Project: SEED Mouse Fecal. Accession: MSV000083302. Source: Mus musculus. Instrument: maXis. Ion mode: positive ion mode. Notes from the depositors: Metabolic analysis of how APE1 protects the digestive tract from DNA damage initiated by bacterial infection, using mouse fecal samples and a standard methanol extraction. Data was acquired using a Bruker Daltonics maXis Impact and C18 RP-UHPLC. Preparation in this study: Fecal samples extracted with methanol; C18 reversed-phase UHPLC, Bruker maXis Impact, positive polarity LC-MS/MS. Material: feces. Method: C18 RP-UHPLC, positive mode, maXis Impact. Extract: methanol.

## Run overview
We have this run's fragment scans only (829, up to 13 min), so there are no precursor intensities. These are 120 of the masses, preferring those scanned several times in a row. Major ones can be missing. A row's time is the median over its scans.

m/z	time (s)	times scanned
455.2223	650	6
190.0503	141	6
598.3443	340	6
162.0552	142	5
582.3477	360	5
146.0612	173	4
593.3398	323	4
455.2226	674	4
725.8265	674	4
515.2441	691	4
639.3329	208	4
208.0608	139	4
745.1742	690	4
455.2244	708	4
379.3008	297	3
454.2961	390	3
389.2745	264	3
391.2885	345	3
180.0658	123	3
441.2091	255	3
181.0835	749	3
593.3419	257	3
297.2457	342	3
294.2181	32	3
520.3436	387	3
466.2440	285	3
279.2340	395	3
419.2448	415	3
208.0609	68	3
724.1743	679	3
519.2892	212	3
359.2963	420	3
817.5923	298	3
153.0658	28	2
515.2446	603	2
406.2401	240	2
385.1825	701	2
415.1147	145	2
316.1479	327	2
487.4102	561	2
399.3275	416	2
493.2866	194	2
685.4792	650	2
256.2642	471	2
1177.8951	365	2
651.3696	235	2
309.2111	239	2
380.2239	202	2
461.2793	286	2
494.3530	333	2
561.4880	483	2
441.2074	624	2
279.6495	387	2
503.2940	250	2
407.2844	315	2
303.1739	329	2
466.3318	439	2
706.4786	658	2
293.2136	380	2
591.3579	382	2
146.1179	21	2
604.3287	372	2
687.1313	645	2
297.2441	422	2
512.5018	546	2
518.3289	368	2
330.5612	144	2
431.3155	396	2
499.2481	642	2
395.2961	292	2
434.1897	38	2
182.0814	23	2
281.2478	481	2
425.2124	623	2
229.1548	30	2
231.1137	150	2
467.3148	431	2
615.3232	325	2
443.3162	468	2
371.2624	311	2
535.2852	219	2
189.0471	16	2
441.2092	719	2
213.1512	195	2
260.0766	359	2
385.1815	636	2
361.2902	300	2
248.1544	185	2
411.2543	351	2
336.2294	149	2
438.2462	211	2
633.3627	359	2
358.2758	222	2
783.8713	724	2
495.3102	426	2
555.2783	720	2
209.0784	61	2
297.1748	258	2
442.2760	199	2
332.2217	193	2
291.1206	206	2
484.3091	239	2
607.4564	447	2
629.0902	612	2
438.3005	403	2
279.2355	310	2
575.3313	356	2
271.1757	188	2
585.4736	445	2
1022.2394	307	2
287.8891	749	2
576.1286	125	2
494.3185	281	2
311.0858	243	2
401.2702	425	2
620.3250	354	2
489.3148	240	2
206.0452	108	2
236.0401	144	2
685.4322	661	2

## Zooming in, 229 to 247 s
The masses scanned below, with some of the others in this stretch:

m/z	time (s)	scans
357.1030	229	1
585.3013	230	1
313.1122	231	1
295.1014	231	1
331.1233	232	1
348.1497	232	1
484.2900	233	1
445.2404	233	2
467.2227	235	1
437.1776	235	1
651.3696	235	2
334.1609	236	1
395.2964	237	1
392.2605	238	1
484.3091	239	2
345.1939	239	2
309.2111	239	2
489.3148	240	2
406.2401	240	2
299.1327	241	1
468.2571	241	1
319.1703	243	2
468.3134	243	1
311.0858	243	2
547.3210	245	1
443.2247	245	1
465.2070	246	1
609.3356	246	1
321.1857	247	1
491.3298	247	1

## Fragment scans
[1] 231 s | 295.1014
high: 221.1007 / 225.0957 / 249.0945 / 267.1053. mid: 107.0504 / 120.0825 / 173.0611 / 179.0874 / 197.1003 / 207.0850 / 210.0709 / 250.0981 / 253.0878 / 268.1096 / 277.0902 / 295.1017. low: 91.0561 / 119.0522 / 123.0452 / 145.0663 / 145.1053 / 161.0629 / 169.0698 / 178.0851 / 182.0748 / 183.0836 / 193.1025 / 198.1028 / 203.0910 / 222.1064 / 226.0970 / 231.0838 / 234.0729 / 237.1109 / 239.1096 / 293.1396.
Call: Losses from the precursor: H2O to 277.0902, CO to 267.1053, CH2O2 to 249.0945, C2H2O3 to 221.1007.

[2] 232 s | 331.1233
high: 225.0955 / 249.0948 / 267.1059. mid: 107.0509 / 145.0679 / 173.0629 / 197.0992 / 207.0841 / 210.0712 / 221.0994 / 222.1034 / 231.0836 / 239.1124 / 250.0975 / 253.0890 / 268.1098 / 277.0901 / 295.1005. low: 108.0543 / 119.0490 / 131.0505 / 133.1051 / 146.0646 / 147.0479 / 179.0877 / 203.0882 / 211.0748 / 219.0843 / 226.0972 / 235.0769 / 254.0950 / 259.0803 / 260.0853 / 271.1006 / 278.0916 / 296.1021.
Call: C18H19O6+; most likely C18H18O6 as [M+H]+. No structure assigned. Estimated probability 0.98.
Peak formulas, by exact mass: m/z 295.1005 C18H15O4+ loss of 2 H2O; m/z 277.0901 C18H13O3+ loss of 3 H2O; m/z 271.1006 C16H15O4+ loss of C2H4O2; m/z 267.1059 C17H15O3+ loss of CH2O2 + H2O; m/z 253.0890 C16H13O3+ loss of C2H6O3; m/z 249.0948 C17H13O2+; m/z 235.0769 C16H11O2+; m/z 231.0836 C17H11O+; m/z 221.0994 C16H13O+ loss of C2H6O5; m/z 203.0882 C16H11+; m/z 197.0992 C14H13O+ loss of C4H6O5; m/z 179.0877 C14H11+ loss of C4H8O6; m/z 131.0505 C9H7O+; m/z 119.0490 C8H7O+; m/z 107.0509 C7H7O+

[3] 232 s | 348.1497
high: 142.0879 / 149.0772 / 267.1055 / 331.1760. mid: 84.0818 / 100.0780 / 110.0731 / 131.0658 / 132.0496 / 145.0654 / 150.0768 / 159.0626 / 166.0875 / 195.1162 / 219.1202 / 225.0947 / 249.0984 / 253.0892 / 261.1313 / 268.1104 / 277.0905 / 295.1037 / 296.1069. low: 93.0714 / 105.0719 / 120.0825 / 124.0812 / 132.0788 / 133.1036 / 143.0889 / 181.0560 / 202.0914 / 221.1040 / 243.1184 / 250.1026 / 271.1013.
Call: Appears at about the same time as scan 2, and together they fit one molecule, C18H18O6, as [M+H]+ there and [M+NH4]+ here. The ion is then C18H22NO6+.
Peak formulas, by exact mass: m/z 267.1055 C17H15O3+; m/z 253.0892 C16H13O3+; m/z 225.0947 C15H13O2+ loss of C3H9NO4; m/z 221.1040 C9H17O6+ loss of C9H5N; m/z 219.1202 C17H15+; m/z 195.1162 C15H15+ loss of C3H7NO6; m/z 166.0875 C9H12NO2+ loss of C9H10O4; m/z 150.0768 C5H12NO4+ loss of C13H10O2; m/z 145.0654 C10H9O+; m/z 133.1036 C10H13+; m/z 105.0719 C8H9+; m/z 93.0714 C7H9+

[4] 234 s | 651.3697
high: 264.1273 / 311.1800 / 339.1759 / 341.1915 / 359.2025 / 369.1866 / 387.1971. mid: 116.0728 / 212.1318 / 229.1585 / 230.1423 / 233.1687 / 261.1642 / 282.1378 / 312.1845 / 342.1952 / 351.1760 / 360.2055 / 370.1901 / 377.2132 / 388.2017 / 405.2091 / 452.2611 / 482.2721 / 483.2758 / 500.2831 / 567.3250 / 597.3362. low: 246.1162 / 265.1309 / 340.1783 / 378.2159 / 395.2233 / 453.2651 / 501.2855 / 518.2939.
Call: C32H51N4O10+; most likely C32H50N4O10 as [M+H]+. No structure assigned. A better scan would help confirm this. Estimated probability 0.87.
Peak formulas, by exact mass: m/z 405.2091 C19H33O9+; m/z 377.2132 C20H29N2O5+; m/z 261.1642 C20H21+; m/z 233.1687 C14H21N2O+; m/z 229.1585 C16H21O+; m/z 116.0728 C5H10NO2+
Ranked candidates for C32H50N4O10 [M+H]+: CC(C)CC(NC(=O)C(Cc1ccccc1)NCC(=O)C(O)C(O)C(O)CO)C(=O)NC(CC(C)C)C(=O)N1CCCC1C(=O)O (in silico) 0.14; something else 0.86

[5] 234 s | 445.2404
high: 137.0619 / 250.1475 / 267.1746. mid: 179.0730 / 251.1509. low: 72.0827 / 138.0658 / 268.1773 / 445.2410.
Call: Tentatively JBIR-94, COc1cc(CCC(=O)NCCCCNC(=O)CCc2ccc(O)c(OC)c2)ccc1O (C24H32N2O6, [M+H]+). Estimated probability 0.69. Likely class: Phenols.
Peak formulas, by exact mass: m/z 137.0619 C8H9O2+; m/z 72.0827 C4H10N+
Ranked candidates for C24H32N2O6 [M+H]+: JBIR-94, COc1cc(CCC(=O)NCCCCNC(=O)CCc2ccc(O)c(OC)c2)ccc1O 0.69; something else 0.31

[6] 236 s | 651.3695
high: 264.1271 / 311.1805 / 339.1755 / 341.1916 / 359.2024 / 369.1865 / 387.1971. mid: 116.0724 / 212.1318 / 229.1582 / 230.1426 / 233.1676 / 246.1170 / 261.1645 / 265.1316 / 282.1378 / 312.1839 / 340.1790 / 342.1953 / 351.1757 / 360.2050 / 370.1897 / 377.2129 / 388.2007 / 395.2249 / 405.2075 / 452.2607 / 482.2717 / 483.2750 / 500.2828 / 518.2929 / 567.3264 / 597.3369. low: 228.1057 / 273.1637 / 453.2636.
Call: C32H51N4O10+; most likely C32H50N4O10 as [M+H]+. No structure assigned. Estimated probability 0.94. Likely class: Carboxylic acids and derivatives.
Peak formulas, by exact mass: m/z 452.2607 C19H38N3O9+ loss of C13H13NO; m/z 405.2075 C21H29N2O6+; m/z 377.2129 C20H29N2O5+; m/z 261.1645 C20H21+; m/z 233.1676 C14H21N2O+; m/z 228.1057 C14H14NO2+; m/z 116.0724 C5H10NO2+
Ranked candidates for C32H50N4O10 [M+H]+: CC(C)CC(NC(=O)C(Cc1ccccc1)NCC(=O)C(O)C(O)C(O)CO)C(=O)NC(CC(C)C)C(=O)N1CCCC1C(=O)O (in silico) 0.18; something else 0.82

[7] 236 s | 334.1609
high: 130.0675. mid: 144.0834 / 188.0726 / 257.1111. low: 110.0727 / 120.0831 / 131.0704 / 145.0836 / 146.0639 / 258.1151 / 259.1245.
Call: C20H20N3O2+; most likely C20H19N3O2 as [M+H]+. No structure assigned. Estimated probability 0.96. Likely class: Indoles and derivatives.
Peak formulas, by exact mass: m/z 259.1245 C18H15N2+ loss of C2H5NO2; m/z 257.1111 C18H13N2+ loss of C2H7NO2; m/z 188.0726 C11H10NO2+ loss of C9H10N2; m/z 130.0675 C9H8N+; m/z 120.0831 C8H10N+; m/z 110.0727 C5H8N3+

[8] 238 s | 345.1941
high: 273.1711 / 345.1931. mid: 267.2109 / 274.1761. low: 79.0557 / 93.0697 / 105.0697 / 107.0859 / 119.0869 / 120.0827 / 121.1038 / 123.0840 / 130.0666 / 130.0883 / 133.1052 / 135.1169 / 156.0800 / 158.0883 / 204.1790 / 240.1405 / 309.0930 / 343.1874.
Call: C15H30NaO7+; most likely C15H30O7 as [M+Na]+. No structure assigned. A better scan would help confirm this. Estimated probability 0.81.
Peak formulas, by exact mass: m/z 107.0859 C8H11+
Ranked candidates for C15H30O7 [M+Na]+: CCCCOCCOCCOCCOCCOCCC(=O)O 0.33; something else 0.67

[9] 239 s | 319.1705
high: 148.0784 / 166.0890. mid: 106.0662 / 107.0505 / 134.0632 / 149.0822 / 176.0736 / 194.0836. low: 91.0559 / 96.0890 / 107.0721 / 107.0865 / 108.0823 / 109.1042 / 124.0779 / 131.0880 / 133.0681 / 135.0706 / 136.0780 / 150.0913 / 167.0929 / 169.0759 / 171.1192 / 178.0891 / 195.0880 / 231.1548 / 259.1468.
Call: C17H23N2O4+; most likely C17H22N2O4 as [M+H]+. No structure assigned. Much of the strong signal is not assigned to this ion.

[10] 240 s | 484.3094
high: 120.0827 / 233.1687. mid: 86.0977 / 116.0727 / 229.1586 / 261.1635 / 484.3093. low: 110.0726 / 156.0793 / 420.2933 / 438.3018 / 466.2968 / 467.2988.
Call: Best ion formula, uncertain: C23H42N5O6+. The call may need more than this one scan. Estimated probability 0.51.
Peak formulas, by exact mass: m/z 229.1586 C16H21O+; m/z 120.0827 C8H10N+; m/z 116.0727 C5H10NO2+; m/z 110.0726 C5H8N3+; m/z 86.0977 C5H12N+

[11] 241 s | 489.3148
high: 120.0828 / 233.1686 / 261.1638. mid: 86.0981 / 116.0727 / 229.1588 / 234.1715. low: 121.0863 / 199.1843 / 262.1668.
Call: Composition C26H41N4O5+; not identified further. A better scan would help confirm this. Estimated probability 0.92.
Peak formulas, by exact mass: m/z 233.1686 C14H21N2O+; m/z 229.1588 C16H21O+; m/z 120.0828 C8H10N+; m/z 116.0727 C5H10NO2+; m/z 86.0981 C5H12N+

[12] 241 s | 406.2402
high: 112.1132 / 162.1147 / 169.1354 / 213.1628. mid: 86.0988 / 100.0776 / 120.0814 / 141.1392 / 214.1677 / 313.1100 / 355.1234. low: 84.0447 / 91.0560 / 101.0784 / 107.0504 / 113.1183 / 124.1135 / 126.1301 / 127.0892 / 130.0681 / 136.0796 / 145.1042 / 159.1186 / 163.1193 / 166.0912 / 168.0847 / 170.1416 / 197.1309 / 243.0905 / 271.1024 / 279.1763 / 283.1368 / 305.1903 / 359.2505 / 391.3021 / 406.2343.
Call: C21H32N3O5+; most likely C21H31N3O5 as [M+H]+. No structure assigned. A better scan would help confirm this. Estimated probability 0.75.
Peak formulas, by exact mass: m/z 406.2343 C21H32N3O5+ (precursor); m/z 283.1368 C18H19O3+; m/z 279.1763 C20H23O+; m/z 169.1354 C9H17N2O+; m/z 162.1147 C7H16NO3+; m/z 141.1392 C8H17N2+; m/z 126.1301 C8H16N+; m/z 124.1135 C8H14N+; m/z 120.0814 C8H10N+; m/z 112.1132 C7H14N+; m/z 107.0504 C7H7O+; m/z 100.0776 C5H10NO+; m/z 91.0560 C7H7+; m/z 84.0447 C4H6NO+

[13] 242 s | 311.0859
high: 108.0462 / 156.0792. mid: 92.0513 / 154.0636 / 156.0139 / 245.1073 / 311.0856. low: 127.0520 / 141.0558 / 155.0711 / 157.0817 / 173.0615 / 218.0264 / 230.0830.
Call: Tentatively Sulfadimethoxine, COc1cc(NS(=O)(=O)c2ccc(N)cc2)nc(OC)n1 (C12H14N4O4S, [M+H]+). A better scan would help confirm this. Estimated probability 0.68.
Peak formulas, by exact mass: m/z 311.0856 C12H15N4O4S+ (precursor); m/z 245.1073 C12H13N4O2+ loss of H2O2S; m/z 156.0139 C6H6NO2S+ loss of C6H9N3O2; m/z 155.0711 C8H11O3+ loss of C4H4N4OS; m/z 141.0558 C7H9O3+ loss of C5H6N4OS; m/z 108.0462 C6H6NO+; m/z 92.0513 C6H6N+
Ranked candidates for C12H14N4O4S [M+H]+: Sulfadimethoxine, COc1cc(NS(=O)(=O)c2ccc(N)cc2)nc(OC)n1 0.68; sulphamoprine, COc1cc(OC)nc(NS(=O)(=O)c2ccc(N)cc2)n1 0.08; Sulfadoxine, COc1ncnc(NS(=O)(=O)c2ccc(N)cc2)c1OC 0.04; something else 0.20

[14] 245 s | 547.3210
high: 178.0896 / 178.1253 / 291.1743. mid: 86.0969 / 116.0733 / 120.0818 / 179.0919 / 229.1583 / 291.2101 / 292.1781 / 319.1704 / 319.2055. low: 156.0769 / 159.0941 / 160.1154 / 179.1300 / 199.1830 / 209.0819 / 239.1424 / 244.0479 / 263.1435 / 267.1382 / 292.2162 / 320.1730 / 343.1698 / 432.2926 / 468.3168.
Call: C28H43N4O7+; most likely C28H42N4O7 as [M+H]+. No structure assigned. Estimated probability 0.90.
Peak formulas, by exact mass: m/z 319.1704 C17H23N2O4+; m/z 263.1435 C19H19O+; m/z 199.1830 C11H23N2O+; m/z 178.1253 C11H16NO+; m/z 159.0941 C10H11N2+; m/z 156.0769 C6H10N3O2+; m/z 120.0818 C8H10N+; m/z 86.0969 C5H12N+

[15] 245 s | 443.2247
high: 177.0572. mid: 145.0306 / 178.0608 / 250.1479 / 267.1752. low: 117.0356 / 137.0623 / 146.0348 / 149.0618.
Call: Composition C24H31N2O6+; not identified further. Estimated probability 0.95. Likely class: Cinnamic acids and derivatives.
Peak formulas, by exact mass: m/z 267.1752 C19H23O+ loss of C5H8N2O5; m/z 177.0572 C10H9O3+; m/z 149.0618 C9H9O2+; m/z 145.0306 C9H5O2+; m/z 117.0356 C8H5O+

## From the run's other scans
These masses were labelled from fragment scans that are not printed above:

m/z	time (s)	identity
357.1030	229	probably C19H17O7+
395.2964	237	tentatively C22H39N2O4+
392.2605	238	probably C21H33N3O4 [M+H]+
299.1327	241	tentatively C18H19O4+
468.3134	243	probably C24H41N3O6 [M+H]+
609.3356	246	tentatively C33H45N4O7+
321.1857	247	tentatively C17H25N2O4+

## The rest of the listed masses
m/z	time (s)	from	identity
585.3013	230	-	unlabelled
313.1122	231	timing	probably [M+H-H2O]+ of the molecule that gives 331.1233 (C18H18O6)
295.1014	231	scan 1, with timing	probably [M+H-2H2O]+ of the molecule that gives 331.1233 (C18H18O6)
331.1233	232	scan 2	probably C18H18O6 [M+H]+
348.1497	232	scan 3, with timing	probably [M+NH4]+ of the molecule that gives 331.1233 (C18H18O6)
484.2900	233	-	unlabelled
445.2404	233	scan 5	tentatively JBIR-94, C24H32N2O6 [M+H]+
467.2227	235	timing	probably [M+Na]+ of the molecule that gives 445.2404 (tentatively JBIR-94)
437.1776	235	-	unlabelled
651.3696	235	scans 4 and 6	probably C32H50N4O10 [M+H]+
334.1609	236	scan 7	probably C20H19N3O2 [M+H]+
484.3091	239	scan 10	tentatively C23H42N5O6+
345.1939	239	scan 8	probably C15H30O7 [M+Na]+
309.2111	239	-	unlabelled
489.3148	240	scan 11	probably C26H41N4O5+
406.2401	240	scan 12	probably C21H31N3O5 [M+H]+
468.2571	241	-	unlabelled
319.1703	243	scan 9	probably C17H22N2O4 [M+H]+ (the spectrum may be mixed)
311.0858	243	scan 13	tentatively Sulfadimethoxine, C12H14N4O4S [M+H]+, often an added standard
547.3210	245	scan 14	probably C28H42N4O7 [M+H]+
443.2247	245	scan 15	C24H31N2O6+
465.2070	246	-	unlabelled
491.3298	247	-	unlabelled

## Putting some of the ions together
- At 232 s, 4 masses probably come from one molecule, C18H18O6: 331.1233 [M+H]+, 348.1497 [M+NH4]+, 313.1122 [M+H-H2O]+ and 295.1014 [M+H-2H2O]+.
- At 233 s, 2 masses probably come from one molecule, tentatively JBIR-94 (C24H32N2O6): 445.2404 [M+H]+ and 467.2227 [M+Na]+.